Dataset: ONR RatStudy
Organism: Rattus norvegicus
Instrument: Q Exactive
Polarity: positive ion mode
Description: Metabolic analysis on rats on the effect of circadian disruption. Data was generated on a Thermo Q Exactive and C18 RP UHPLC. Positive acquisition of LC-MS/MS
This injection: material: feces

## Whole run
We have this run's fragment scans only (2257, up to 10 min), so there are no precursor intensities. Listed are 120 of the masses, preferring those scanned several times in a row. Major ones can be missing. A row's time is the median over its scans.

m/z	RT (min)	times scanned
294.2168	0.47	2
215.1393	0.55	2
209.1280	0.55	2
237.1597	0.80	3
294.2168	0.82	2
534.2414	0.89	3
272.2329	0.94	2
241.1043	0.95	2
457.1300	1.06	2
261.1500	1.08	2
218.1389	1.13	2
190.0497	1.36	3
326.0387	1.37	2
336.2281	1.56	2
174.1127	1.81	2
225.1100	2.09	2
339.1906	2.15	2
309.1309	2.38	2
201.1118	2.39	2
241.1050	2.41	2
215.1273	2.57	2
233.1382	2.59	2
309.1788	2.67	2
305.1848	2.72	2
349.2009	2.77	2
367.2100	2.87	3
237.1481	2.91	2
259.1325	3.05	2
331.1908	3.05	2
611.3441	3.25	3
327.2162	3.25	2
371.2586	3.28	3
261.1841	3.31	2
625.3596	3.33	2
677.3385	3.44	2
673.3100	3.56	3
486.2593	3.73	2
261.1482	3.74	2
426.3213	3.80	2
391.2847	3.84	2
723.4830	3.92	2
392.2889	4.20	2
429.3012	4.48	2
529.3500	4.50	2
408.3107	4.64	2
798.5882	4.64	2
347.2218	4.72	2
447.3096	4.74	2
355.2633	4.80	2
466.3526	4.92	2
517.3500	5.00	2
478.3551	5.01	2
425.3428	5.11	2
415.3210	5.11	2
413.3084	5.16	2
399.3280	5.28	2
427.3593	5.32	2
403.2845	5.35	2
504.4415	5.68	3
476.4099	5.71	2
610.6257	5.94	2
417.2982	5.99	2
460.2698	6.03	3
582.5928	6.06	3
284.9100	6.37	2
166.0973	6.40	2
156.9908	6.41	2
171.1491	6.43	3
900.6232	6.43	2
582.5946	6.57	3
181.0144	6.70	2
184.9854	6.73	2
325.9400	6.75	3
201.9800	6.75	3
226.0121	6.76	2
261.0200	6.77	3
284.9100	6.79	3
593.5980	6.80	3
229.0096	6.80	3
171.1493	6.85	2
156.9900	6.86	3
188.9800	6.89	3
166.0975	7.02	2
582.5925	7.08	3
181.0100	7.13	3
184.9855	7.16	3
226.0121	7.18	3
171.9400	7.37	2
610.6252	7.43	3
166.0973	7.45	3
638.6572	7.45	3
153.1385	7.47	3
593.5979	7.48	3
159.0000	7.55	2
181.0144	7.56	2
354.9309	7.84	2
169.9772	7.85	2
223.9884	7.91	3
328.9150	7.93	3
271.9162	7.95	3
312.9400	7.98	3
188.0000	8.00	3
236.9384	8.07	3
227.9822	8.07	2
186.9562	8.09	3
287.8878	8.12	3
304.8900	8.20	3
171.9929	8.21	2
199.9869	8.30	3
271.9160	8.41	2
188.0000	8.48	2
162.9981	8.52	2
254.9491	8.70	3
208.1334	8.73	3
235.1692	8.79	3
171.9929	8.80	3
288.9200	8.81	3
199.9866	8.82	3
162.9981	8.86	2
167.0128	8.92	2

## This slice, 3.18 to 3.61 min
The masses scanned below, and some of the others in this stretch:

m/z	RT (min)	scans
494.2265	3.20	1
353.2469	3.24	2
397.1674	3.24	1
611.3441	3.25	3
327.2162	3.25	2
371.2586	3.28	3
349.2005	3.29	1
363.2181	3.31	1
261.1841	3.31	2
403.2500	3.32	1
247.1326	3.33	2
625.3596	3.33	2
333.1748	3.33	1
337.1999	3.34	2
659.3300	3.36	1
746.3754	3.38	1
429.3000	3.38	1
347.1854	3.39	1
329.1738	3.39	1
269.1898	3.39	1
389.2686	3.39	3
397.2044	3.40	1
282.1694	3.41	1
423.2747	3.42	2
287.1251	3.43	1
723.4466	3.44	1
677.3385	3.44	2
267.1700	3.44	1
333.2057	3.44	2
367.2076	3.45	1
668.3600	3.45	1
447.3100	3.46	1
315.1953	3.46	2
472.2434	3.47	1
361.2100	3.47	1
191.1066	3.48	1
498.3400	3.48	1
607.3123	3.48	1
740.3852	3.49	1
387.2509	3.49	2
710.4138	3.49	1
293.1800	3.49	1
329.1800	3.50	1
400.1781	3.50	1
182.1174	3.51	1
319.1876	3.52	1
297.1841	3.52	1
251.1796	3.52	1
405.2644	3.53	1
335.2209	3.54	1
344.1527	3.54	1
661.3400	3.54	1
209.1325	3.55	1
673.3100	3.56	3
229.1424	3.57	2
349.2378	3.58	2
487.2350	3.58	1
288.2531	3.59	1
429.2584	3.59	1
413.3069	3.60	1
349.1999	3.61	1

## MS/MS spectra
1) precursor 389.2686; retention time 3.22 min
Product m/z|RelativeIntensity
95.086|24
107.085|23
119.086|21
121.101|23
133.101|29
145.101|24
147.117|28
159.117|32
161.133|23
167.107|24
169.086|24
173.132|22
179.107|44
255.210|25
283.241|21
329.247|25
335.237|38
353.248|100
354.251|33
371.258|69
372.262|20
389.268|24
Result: Level 3: related to the [M+H-H2O]+ ion of a known compound, CC(C(O)CC(=O)O)C1CCC2C3C(O)CC4CC(O)CCC4(C)C3CCC12C, with -H2 (-2.0157 Da). That gives C24H37O4+. The formula is firmer than the structure.
Assigned peaks:
389.268 C24H37O4+ (precursor)
371.258 C24H35O3+ loss of H2O
353.248 C24H33O2+ loss of 2 H2O
335.237 C24H31O+ loss of 3 H2O
283.241 C21H31+ loss of C3H6O4
255.210 C19H27+ loss of C5H10O4
179.107 C11H15O2+
173.132 C13H17+
169.086 C9H13O3+
167.107 C10H15O2+
161.133 C12H17+
159.117 C12H15+
147.117 C11H15+
145.101 C11H13+
133.101 C10H13+
119.086 C9H11+
107.085 C8H11+
95.086 C7H11+

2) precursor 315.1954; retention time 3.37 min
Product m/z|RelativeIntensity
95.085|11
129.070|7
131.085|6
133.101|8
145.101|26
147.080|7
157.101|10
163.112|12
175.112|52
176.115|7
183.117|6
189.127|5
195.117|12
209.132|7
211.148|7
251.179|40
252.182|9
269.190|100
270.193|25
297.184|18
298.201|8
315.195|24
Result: Ion formula C20H27O3+; adduct and structure open.
Assigned peaks:
315.195 C20H27O3+ (precursor)
297.184 C20H25O2+ loss of H2O
269.190 C19H25O+ loss of CH2O2
251.179 C19H23+ loss of CH2O2 + H2O
211.148 C16H19+ loss of C4H8O3
209.132 C16H17+ loss of C4H10O3
195.117 C15H15+ loss of C5H12O3
189.127 C13H17O+ loss of C7H10O2
183.117 C14H15+ loss of C6H12O3
175.112 C12H15O+ loss of C8H12O2
163.112 C11H15O+ loss of C9H12O2
157.101 C12H13+ loss of C8H14O3
147.080 C10H11O+ loss of C10H16O2
145.101 C11H13+ loss of C9H14O3
133.101 C10H13+ loss of C10H14O3
131.085 C10H11+ loss of C10H16O3
129.070 C10H9+ loss of C10H18O3
95.085 C7H11+

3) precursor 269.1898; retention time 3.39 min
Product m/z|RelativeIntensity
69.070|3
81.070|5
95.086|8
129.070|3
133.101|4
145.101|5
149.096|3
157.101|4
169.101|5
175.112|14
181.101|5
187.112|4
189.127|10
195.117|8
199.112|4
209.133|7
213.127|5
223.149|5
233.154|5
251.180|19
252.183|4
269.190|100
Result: Ion formula C19H25O+; adduct and structure open.
Assigned peaks:
269.190 C19H25O+ (precursor)
251.180 C19H23+ loss of H2O
223.149 C17H19+ loss of C2H6O
213.127 C15H17O+ loss of C4H8
209.133 C16H17+ loss of C3H8O
199.112 C14H15O+ loss of C5H10
195.117 C15H15+ loss of C4H10O
189.127 C13H17O+ loss of C6H8
187.112 C13H15O+ loss of C6H10
181.101 C14H13+ loss of C5H12O
175.112 C12H15O+ loss of C7H10
169.101 C13H13+ loss of C6H12O
157.101 C12H13+ loss of C7H12O
149.096 C10H13O+ loss of C9H12
145.101 C11H13+ loss of C8H12O
133.101 C10H13+ loss of C9H12O
129.070 C10H9+ loss of C9H16O
95.086 C7H11+ loss of C12H14O
81.070 C6H9+ loss of C13H16O
69.070 C5H9+

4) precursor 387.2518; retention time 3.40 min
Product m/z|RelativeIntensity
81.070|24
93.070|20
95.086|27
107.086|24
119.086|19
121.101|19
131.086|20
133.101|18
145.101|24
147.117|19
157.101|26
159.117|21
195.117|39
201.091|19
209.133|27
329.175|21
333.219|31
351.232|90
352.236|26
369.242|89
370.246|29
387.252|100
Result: Ion formula C24H35O4+; adduct and structure open. Possibly formed in the source.
Assigned peaks:
387.252 C24H35O4+ (precursor)
369.242 C24H33O3+ loss of H2O
351.232 C24H31O2+ loss of 2 H2O
329.175 C20H25O4+ loss of C4H10
209.133 C16H17+ loss of C8H18O4
201.091 C13H13O2+ loss of C11H22O2
195.117 C15H15+ loss of C9H20O4
159.117 C12H15+
157.101 C12H13+
147.117 C11H15+
145.101 C11H13+
133.101 C10H13+
131.086 C10H11+
119.086 C9H11+
107.086 C8H11+
95.086 C7H11+
93.070 C7H9+
81.070 C6H9+

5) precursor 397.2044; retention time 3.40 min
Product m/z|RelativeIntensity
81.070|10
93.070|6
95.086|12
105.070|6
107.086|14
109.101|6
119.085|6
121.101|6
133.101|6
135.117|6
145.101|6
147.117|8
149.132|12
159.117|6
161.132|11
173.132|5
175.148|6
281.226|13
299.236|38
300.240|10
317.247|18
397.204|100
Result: C21H33O5S+; most likely C21H32O5S as [M+H]+. No structure assigned.
Assigned peaks:
397.204 C21H33O5S+ (precursor)
317.247 C21H33O2+ loss of SO3
299.236 C21H31O+ loss of H2O4S
175.148 C13H19+
173.132 C13H17+
161.132 C12H17+
159.117 C12H15+
149.132 C11H17+
147.117 C11H15+
145.101 C11H13+
135.117 C10H15+
133.101 C10H13+
119.085 C9H11+
109.101 C8H13+
107.086 C8H11+
105.070 C8H9+
95.086 C7H11+
93.070 C7H9+
81.070 C6H9+
Possible structures for C21H32O5S [M+H]+ (probability):
0.09 CC(=O)C1=CCC2C3CCC4CC(OS(=O)(=O)O)CCC4(C)C3CCC12C (in silico)
0.03 CC(=O)C1CCC2C3CC=C4CCCC(OS(=O)(=O)O)C4(C)C3CCC12C
0.88 none of these

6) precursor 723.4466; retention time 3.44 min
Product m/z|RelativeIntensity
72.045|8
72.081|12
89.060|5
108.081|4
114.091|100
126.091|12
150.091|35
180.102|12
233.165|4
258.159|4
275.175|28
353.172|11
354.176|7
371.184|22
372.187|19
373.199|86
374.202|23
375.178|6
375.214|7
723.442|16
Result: By mass alone: 89.060 C4H9O2+, 72.081 C4H10N+, 72.045 C3H6NO+.

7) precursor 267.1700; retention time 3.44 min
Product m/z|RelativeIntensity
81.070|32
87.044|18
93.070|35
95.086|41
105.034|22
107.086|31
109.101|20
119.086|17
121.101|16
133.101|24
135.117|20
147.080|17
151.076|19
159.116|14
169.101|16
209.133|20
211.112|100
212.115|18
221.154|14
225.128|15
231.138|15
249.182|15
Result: By mass alone: 159.116 C12H15+, 135.117 C10H15+, 133.101 C10H13+, 119.086 C9H11+, 109.101 C8H13+, 107.086 C8H11+, 95.086 C7H11+, 93.070 C7H9+, 87.044 C4H7O2+, 81.070 C6H9+.

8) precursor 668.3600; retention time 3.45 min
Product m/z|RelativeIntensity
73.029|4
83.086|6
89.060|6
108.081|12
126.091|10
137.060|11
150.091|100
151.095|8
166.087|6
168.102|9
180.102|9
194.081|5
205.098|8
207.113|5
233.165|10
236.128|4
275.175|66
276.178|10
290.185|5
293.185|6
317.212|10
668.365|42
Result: By mass alone: 108.081 C7H10N+, 89.060 C4H9O2+, 83.086 C6H11+.

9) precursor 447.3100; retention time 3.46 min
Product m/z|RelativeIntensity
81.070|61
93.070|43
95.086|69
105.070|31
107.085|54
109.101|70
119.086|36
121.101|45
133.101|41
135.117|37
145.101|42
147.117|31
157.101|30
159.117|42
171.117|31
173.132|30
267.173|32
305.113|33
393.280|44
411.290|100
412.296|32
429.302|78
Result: Ion formula C27H43O5+; adduct and structure open.
Assigned peaks:
429.302 C27H41O4+ loss of H2O
411.290 C27H39O3+ loss of 2 H2O
393.280 C27H37O2+ loss of 3 H2O
173.132 C13H17+
171.117 C13H15+
159.117 C12H15+
157.101 C12H13+
147.117 C11H15+
145.101 C11H13+
135.117 C10H15+
133.101 C10H13+
119.086 C9H11+
109.101 C8H13+
107.085 C8H11+
105.070 C8H9+
95.086 C7H11+
93.070 C7H9+
81.070 C6H9+

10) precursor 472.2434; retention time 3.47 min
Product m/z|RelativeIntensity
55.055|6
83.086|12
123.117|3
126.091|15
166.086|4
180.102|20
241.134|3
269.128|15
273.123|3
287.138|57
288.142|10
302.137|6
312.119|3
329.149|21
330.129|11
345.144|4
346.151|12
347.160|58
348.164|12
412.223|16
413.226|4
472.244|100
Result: C25H34N3O6+; most likely C25H33N3O6 as [M+H]+. No structure assigned.
Assigned peaks:
472.244 C25H34N3O6+ (precursor)
412.223 C23H30N3O4+ loss of C2H4O2
347.160 C18H23N2O5+ loss of C7H11NO
346.151 C18H22N2O5+•
345.144 C18H21N2O5+ loss of C7H13NO
329.149 C18H21N2O4+ loss of C7H13NO2
312.119 C13H18N3O6+ loss of C12H16
302.137 C17H20NO4+ loss of C8H14N2O2
287.138 C16H19N2O3+ loss of C9H15NO3
273.123 C15H17N2O3+ loss of C10H17NO3
269.128 C16H17N2O2+
241.134 C15H17N2O+
180.102 C10H14NO2+
166.086 C9H12NO2+
126.091 C7H12NO+
123.117 C9H15+
83.086 C6H11+
55.055 C4H7+

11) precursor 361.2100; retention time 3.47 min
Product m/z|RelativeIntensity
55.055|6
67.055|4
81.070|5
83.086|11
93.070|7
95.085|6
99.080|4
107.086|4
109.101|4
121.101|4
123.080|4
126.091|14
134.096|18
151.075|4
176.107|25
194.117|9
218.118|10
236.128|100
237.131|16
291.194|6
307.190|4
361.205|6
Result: By mass alone: 134.096 C9H12N+, 95.085 C7H11+, 93.070 C7H9+, 83.086 C6H11+, 81.070 C6H9+, 55.055 C4H7+.

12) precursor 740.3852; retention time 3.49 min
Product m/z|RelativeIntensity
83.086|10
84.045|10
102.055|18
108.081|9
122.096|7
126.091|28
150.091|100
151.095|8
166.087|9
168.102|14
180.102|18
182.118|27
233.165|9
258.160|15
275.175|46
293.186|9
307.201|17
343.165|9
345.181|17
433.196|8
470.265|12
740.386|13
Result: By mass alone: 122.096 C8H12N+, 108.081 C7H10N+, 102.055 C4H8NO2+, 84.045 C4H6NO+, 83.086 C6H11+.

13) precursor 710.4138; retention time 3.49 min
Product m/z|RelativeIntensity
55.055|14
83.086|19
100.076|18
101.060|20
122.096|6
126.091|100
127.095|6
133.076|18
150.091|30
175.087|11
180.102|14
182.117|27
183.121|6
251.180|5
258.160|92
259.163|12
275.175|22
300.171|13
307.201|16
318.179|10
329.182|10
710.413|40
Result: By mass alone: 133.076 C8H9N2+, 122.096 C8H12N+, 83.086 C6H11+, 55.055 C4H7+.

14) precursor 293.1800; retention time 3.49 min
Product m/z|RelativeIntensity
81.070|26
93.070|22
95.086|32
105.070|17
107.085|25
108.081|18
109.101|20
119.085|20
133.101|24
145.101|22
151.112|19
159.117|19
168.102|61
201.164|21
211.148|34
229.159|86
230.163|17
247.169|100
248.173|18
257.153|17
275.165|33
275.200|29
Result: By mass alone: 159.117 C12H15+, 109.101 C8H13+, 108.081 C7H10N+, 93.070 C7H9+, 81.070 C6H9+.

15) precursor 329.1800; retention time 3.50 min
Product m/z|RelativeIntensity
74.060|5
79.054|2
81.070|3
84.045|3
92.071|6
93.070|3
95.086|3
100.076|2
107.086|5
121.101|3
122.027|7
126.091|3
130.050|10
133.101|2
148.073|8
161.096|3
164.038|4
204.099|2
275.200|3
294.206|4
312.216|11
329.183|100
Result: By mass alone: 133.101 C10H13+, 130.050 C5H8NO3+, 107.086 C8H11+, 95.086 C7H11+, 93.070 C7H9+, 92.071 C3H10NO2+, 84.045 C4H6NO+, 81.070 C6H9+, 79.054 C6H7+, 74.060 C3H8NO+.

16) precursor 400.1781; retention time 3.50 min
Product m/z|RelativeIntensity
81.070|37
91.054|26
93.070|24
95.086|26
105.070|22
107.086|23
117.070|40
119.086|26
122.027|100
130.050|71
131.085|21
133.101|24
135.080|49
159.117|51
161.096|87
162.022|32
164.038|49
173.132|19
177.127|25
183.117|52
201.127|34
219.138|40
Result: C19H30NO6S+; most likely C19H29NO6S as [M+H]+. No structure assigned.
Assigned peaks:
219.138 C14H19O2+ loss of C5H11NO4S
201.127 C14H17O+ loss of C5H13NO5S
183.117 C14H15+
177.127 C12H17O+
173.132 C13H17+
164.038 C5H10NO3S+
162.022 C5H8NO3S+
161.096 C11H13O+
159.117 C12H15+
135.080 C9H11O+
133.101 C10H13+
131.085 C10H11+
130.050 C5H8NO3+
122.027 C3H8NO2S+
119.086 C9H11+
117.070 C9H9+
107.086 C8H11+
105.070 C8H9+
95.086 C7H11+
93.070 C7H9+
91.054 C7H7+
81.070 C6H9+

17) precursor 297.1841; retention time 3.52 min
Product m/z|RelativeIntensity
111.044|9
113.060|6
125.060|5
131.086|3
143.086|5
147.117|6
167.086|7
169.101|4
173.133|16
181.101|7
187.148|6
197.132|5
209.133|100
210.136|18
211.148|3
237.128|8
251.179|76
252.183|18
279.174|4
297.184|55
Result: Ion formula C20H25O2+; adduct and structure open.
Assigned peaks:
297.184 C20H25O2+ (precursor)
251.179 C19H23+ loss of CH2O2
237.128 C17H17O+ loss of C3H8O
209.133 C16H17+ loss of C4H8O2
197.132 C15H17+ loss of C5H8O2
187.148 C14H19+ loss of C6H6O2
181.101 C14H13+ loss of C6H12O2
173.133 C13H17+ loss of C7H8O2
167.086 C13H11+ loss of C7H14O2
147.117 C11H15+ loss of C9H10O2
143.086 C11H11+ loss of C9H14O2
125.060 C7H9O2+ loss of C13H16
113.060 C6H9O2+ loss of C14H16
111.044 C6H7O2+ loss of C14H18

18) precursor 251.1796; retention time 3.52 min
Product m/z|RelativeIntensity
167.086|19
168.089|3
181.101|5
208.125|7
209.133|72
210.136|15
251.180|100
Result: Ion formula C19H23+; adduct and structure open.
Assigned peaks:
251.180 C19H23+ (precursor)
209.133 C16H17+ loss of C3H6
181.101 C14H13+ loss of C5H10
167.086 C13H11+ loss of C6H12

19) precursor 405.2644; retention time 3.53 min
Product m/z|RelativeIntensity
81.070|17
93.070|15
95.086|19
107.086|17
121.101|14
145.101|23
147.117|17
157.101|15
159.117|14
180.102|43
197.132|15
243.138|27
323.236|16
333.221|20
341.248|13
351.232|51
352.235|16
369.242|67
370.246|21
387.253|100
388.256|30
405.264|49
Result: Ion formula C24H37O5+; adduct and structure open.
Assigned peaks:
405.264 C24H37O5+ (precursor)
387.253 C24H35O4+ loss of H2O
369.242 C24H33O3+ loss of 2 H2O
351.232 C24H31O2+ loss of 3 H2O
341.248 C23H33O2+ loss of CH2O2 + H2O
333.221 C24H29O+
323.236 C23H31O+
243.138 C16H19O2+ loss of C8H18O3
197.132 C15H17+
159.117 C12H15+
157.101 C12H13+
147.117 C11H15+
145.101 C11H13+
107.086 C8H11+
95.086 C7H11+
93.070 C7H9+
81.070 C6H9+

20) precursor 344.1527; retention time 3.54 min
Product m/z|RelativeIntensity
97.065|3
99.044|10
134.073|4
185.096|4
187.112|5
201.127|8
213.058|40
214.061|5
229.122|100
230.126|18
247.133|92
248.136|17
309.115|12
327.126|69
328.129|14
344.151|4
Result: C16H26NO5S+; most likely C16H22O5S as [M+NH4]+. No structure assigned.
Assigned peaks:
344.151 C16H26NO5S+ (precursor)
327.126 C16H23O5S+ loss of NH3
309.115 C16H21O4S+ loss of H2O + NH3
247.133 C15H19O3+
229.122 C15H17O2+
213.058 C10H13O3S+ loss of C6H13NO2
201.127 C14H17O+
187.112 C13H15O+
99.044 C5H7O2+

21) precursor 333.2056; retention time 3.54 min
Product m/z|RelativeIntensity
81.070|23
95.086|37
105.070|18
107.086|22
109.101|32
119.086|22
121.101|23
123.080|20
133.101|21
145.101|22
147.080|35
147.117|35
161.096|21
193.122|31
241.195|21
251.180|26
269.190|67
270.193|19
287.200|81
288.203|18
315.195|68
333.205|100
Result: C20H29O4+; most likely C20H28O4 as [M+H]+. No structure assigned.
Assigned peaks:
333.205 C20H29O4+ (precursor)
315.195 C20H27O3+ loss of H2O
287.200 C19H27O2+ loss of CH2O2
269.190 C19H25O+ loss of CH2O2 + H2O
251.180 C19H23+
241.195 C18H25+ loss of C2H4O4
193.122 C12H17O2+ loss of C8H12O2
161.096 C11H13O+ loss of C9H16O3
147.117 C11H15+ loss of C9H14O4
147.080 C10H11O+ loss of C10H18O3
145.101 C11H13+ loss of C9H16O4
133.101 C10H13+
123.080 C8H11O+
119.086 C9H11+
109.101 C8H13+
107.086 C8H11+
105.070 C8H9+
95.086 C7H11+
81.070 C6H9+

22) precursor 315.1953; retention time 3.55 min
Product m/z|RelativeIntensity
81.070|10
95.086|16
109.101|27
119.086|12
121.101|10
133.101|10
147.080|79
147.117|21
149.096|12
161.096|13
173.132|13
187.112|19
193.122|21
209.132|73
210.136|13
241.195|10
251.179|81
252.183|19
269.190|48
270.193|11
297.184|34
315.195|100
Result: Level 3: related to the [M+H-H2O]+ ion of 7-hydroxy-1,4a-dimethyl-9-oxo-7-propan-2-yl-2,3,4,4b,5,6,10,10a-octahydrophenanthrene-1-carboxylic acid, CC(C)C1(O)C=C2C(=O)CC3C(C)(C(=O)O)CCCC3(C)C2CC1, with -H2 (-2.0157 Da). Ion formula C20H27O3+. Treat the relationship as a lead only.
Assigned peaks:
315.195 C20H27O3+ (precursor)
297.184 C20H25O2+ loss of H2O
269.190 C19H25O+ loss of CH2O2
251.179 C19H23+ loss of CH2O2 + H2O
241.195 C18H25+ loss of C2H2O3
209.132 C16H17+ loss of C4H10O3
187.112 C13H15O+ loss of C7H12O2
173.132 C13H17+ loss of C7H10O3
161.096 C11H13O+ loss of C9H14O2
149.096 C10H13O+ loss of C10H14O2
147.117 C11H15+ loss of C9H12O3
147.080 C10H11O+ loss of C10H16O2
133.101 C10H13+ loss of C10H14O3
119.086 C9H11+ loss of C11H16O3
109.101 C8H13+
95.086 C7H11+
81.070 C6H9+

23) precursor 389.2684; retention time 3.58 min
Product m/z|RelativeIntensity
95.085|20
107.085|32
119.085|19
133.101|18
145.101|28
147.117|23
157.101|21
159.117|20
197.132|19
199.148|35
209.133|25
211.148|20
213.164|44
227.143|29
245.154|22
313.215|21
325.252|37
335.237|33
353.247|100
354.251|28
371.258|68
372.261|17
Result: Ion formula C24H37O4+; adduct and structure open. Possibly formed in the source.
Assigned peaks:
371.258 C24H35O3+ loss of H2O
353.247 C24H33O2+ loss of 2 H2O
335.237 C24H31O+ loss of 3 H2O
325.252 C23H33O+ loss of CH2O2 + H2O
313.215 C21H29O2+ loss of C3H8O2
245.154 C16H21O2+ loss of C8H16O2
227.143 C16H19O+ loss of C8H18O3
213.164 C16H21+ loss of C8H16O4
211.148 C16H19+ loss of C8H18O4
209.133 C16H17+
199.148 C15H19+ loss of C9H18O4
197.132 C15H17+ loss of C9H20O4
159.117 C12H15+
157.101 C12H13+
147.117 C11H15+
145.101 C11H13+
133.101 C10H13+
119.085 C9H11+
107.085 C8H11+
95.085 C7H11+

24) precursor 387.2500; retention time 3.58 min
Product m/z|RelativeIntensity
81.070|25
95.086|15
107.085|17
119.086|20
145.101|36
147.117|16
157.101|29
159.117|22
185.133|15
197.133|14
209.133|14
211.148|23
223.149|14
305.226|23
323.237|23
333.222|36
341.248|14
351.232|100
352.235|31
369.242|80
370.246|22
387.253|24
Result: Ion formula C24H35O4+; adduct and structure open.
Assigned peaks:
387.253 C24H35O4+ (precursor)
369.242 C24H33O3+ loss of H2O
351.232 C24H31O2+ loss of 2 H2O
341.248 C23H33O2+ loss of CH2O2
333.222 C24H29O+ loss of 3 H2O
323.237 C23H31O+ loss of CH2O2 + H2O
305.226 C23H29+
223.149 C17H19+ loss of C7H16O4
211.148 C16H19+ loss of C8H16O4
209.133 C16H17+ loss of C8H18O4
197.133 C15H17+ loss of C9H18O4
185.133 C14H17+
159.117 C12H15+
157.101 C12H13+
147.117 C11H15+
145.101 C11H13+
119.086 C9H11+
107.085 C8H11+
95.086 C7H11+
81.070 C6H9+

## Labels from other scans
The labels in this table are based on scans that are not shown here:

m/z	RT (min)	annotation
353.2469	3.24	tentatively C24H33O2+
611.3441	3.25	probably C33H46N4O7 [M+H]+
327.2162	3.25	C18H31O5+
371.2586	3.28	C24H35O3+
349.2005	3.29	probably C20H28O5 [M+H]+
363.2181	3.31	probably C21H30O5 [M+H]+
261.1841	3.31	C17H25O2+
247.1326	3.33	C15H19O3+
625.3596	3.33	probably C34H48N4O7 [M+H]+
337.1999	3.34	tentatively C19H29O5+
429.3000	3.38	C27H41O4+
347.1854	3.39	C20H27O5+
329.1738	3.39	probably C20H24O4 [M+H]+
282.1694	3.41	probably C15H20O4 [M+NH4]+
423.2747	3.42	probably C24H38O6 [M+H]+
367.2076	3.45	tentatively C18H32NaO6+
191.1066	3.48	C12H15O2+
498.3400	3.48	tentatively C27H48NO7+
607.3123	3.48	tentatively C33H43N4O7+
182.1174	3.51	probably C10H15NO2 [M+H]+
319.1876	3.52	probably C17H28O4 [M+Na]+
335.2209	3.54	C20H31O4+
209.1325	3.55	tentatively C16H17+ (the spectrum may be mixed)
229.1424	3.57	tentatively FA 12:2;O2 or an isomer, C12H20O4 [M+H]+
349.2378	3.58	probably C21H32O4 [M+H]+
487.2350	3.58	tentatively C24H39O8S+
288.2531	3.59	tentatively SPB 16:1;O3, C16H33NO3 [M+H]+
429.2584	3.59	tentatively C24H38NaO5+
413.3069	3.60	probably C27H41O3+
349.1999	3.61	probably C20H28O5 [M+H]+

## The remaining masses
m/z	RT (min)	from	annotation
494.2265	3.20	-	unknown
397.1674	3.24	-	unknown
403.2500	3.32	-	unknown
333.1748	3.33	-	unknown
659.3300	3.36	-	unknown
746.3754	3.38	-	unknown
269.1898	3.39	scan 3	C19H25O+
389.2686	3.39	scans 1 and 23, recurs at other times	C24H37O4+ (perhaps background, or a peak's tail)
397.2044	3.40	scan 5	probably C21H32O5S [M+H]+
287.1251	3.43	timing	probably [M+Na]+ of the molecule that gives 282.1694 (C15H20O4)
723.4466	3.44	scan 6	unknown
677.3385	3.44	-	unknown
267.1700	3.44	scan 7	unknown
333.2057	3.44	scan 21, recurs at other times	probably C20H28O4 [M+H]+ (perhaps background, or a peak's tail)
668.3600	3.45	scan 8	unknown
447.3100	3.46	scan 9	C27H43O5+
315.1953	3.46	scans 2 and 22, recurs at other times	C20H27O3+ (perhaps background, or a peak's tail)
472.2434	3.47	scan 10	probably C25H33N3O6 [M+H]+
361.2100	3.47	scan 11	unknown
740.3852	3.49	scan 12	unknown
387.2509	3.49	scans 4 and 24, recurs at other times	C24H35O4+ (perhaps background, or a peak's tail)
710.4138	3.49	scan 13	unknown
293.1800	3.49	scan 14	unknown
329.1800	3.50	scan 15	unknown
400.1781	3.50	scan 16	probably C19H29NO6S [M+H]+
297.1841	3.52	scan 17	C20H25O2+
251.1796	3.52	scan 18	C19H23+
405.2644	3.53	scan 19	C24H37O5+
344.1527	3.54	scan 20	probably C16H22O5S [M+NH4]+
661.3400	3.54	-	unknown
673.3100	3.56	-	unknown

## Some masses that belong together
- At 3.41 min, 2 masses probably come from one molecule, C15H20O4: 282.1694 [M+NH4]+ and 287.1251 [M+Na]+.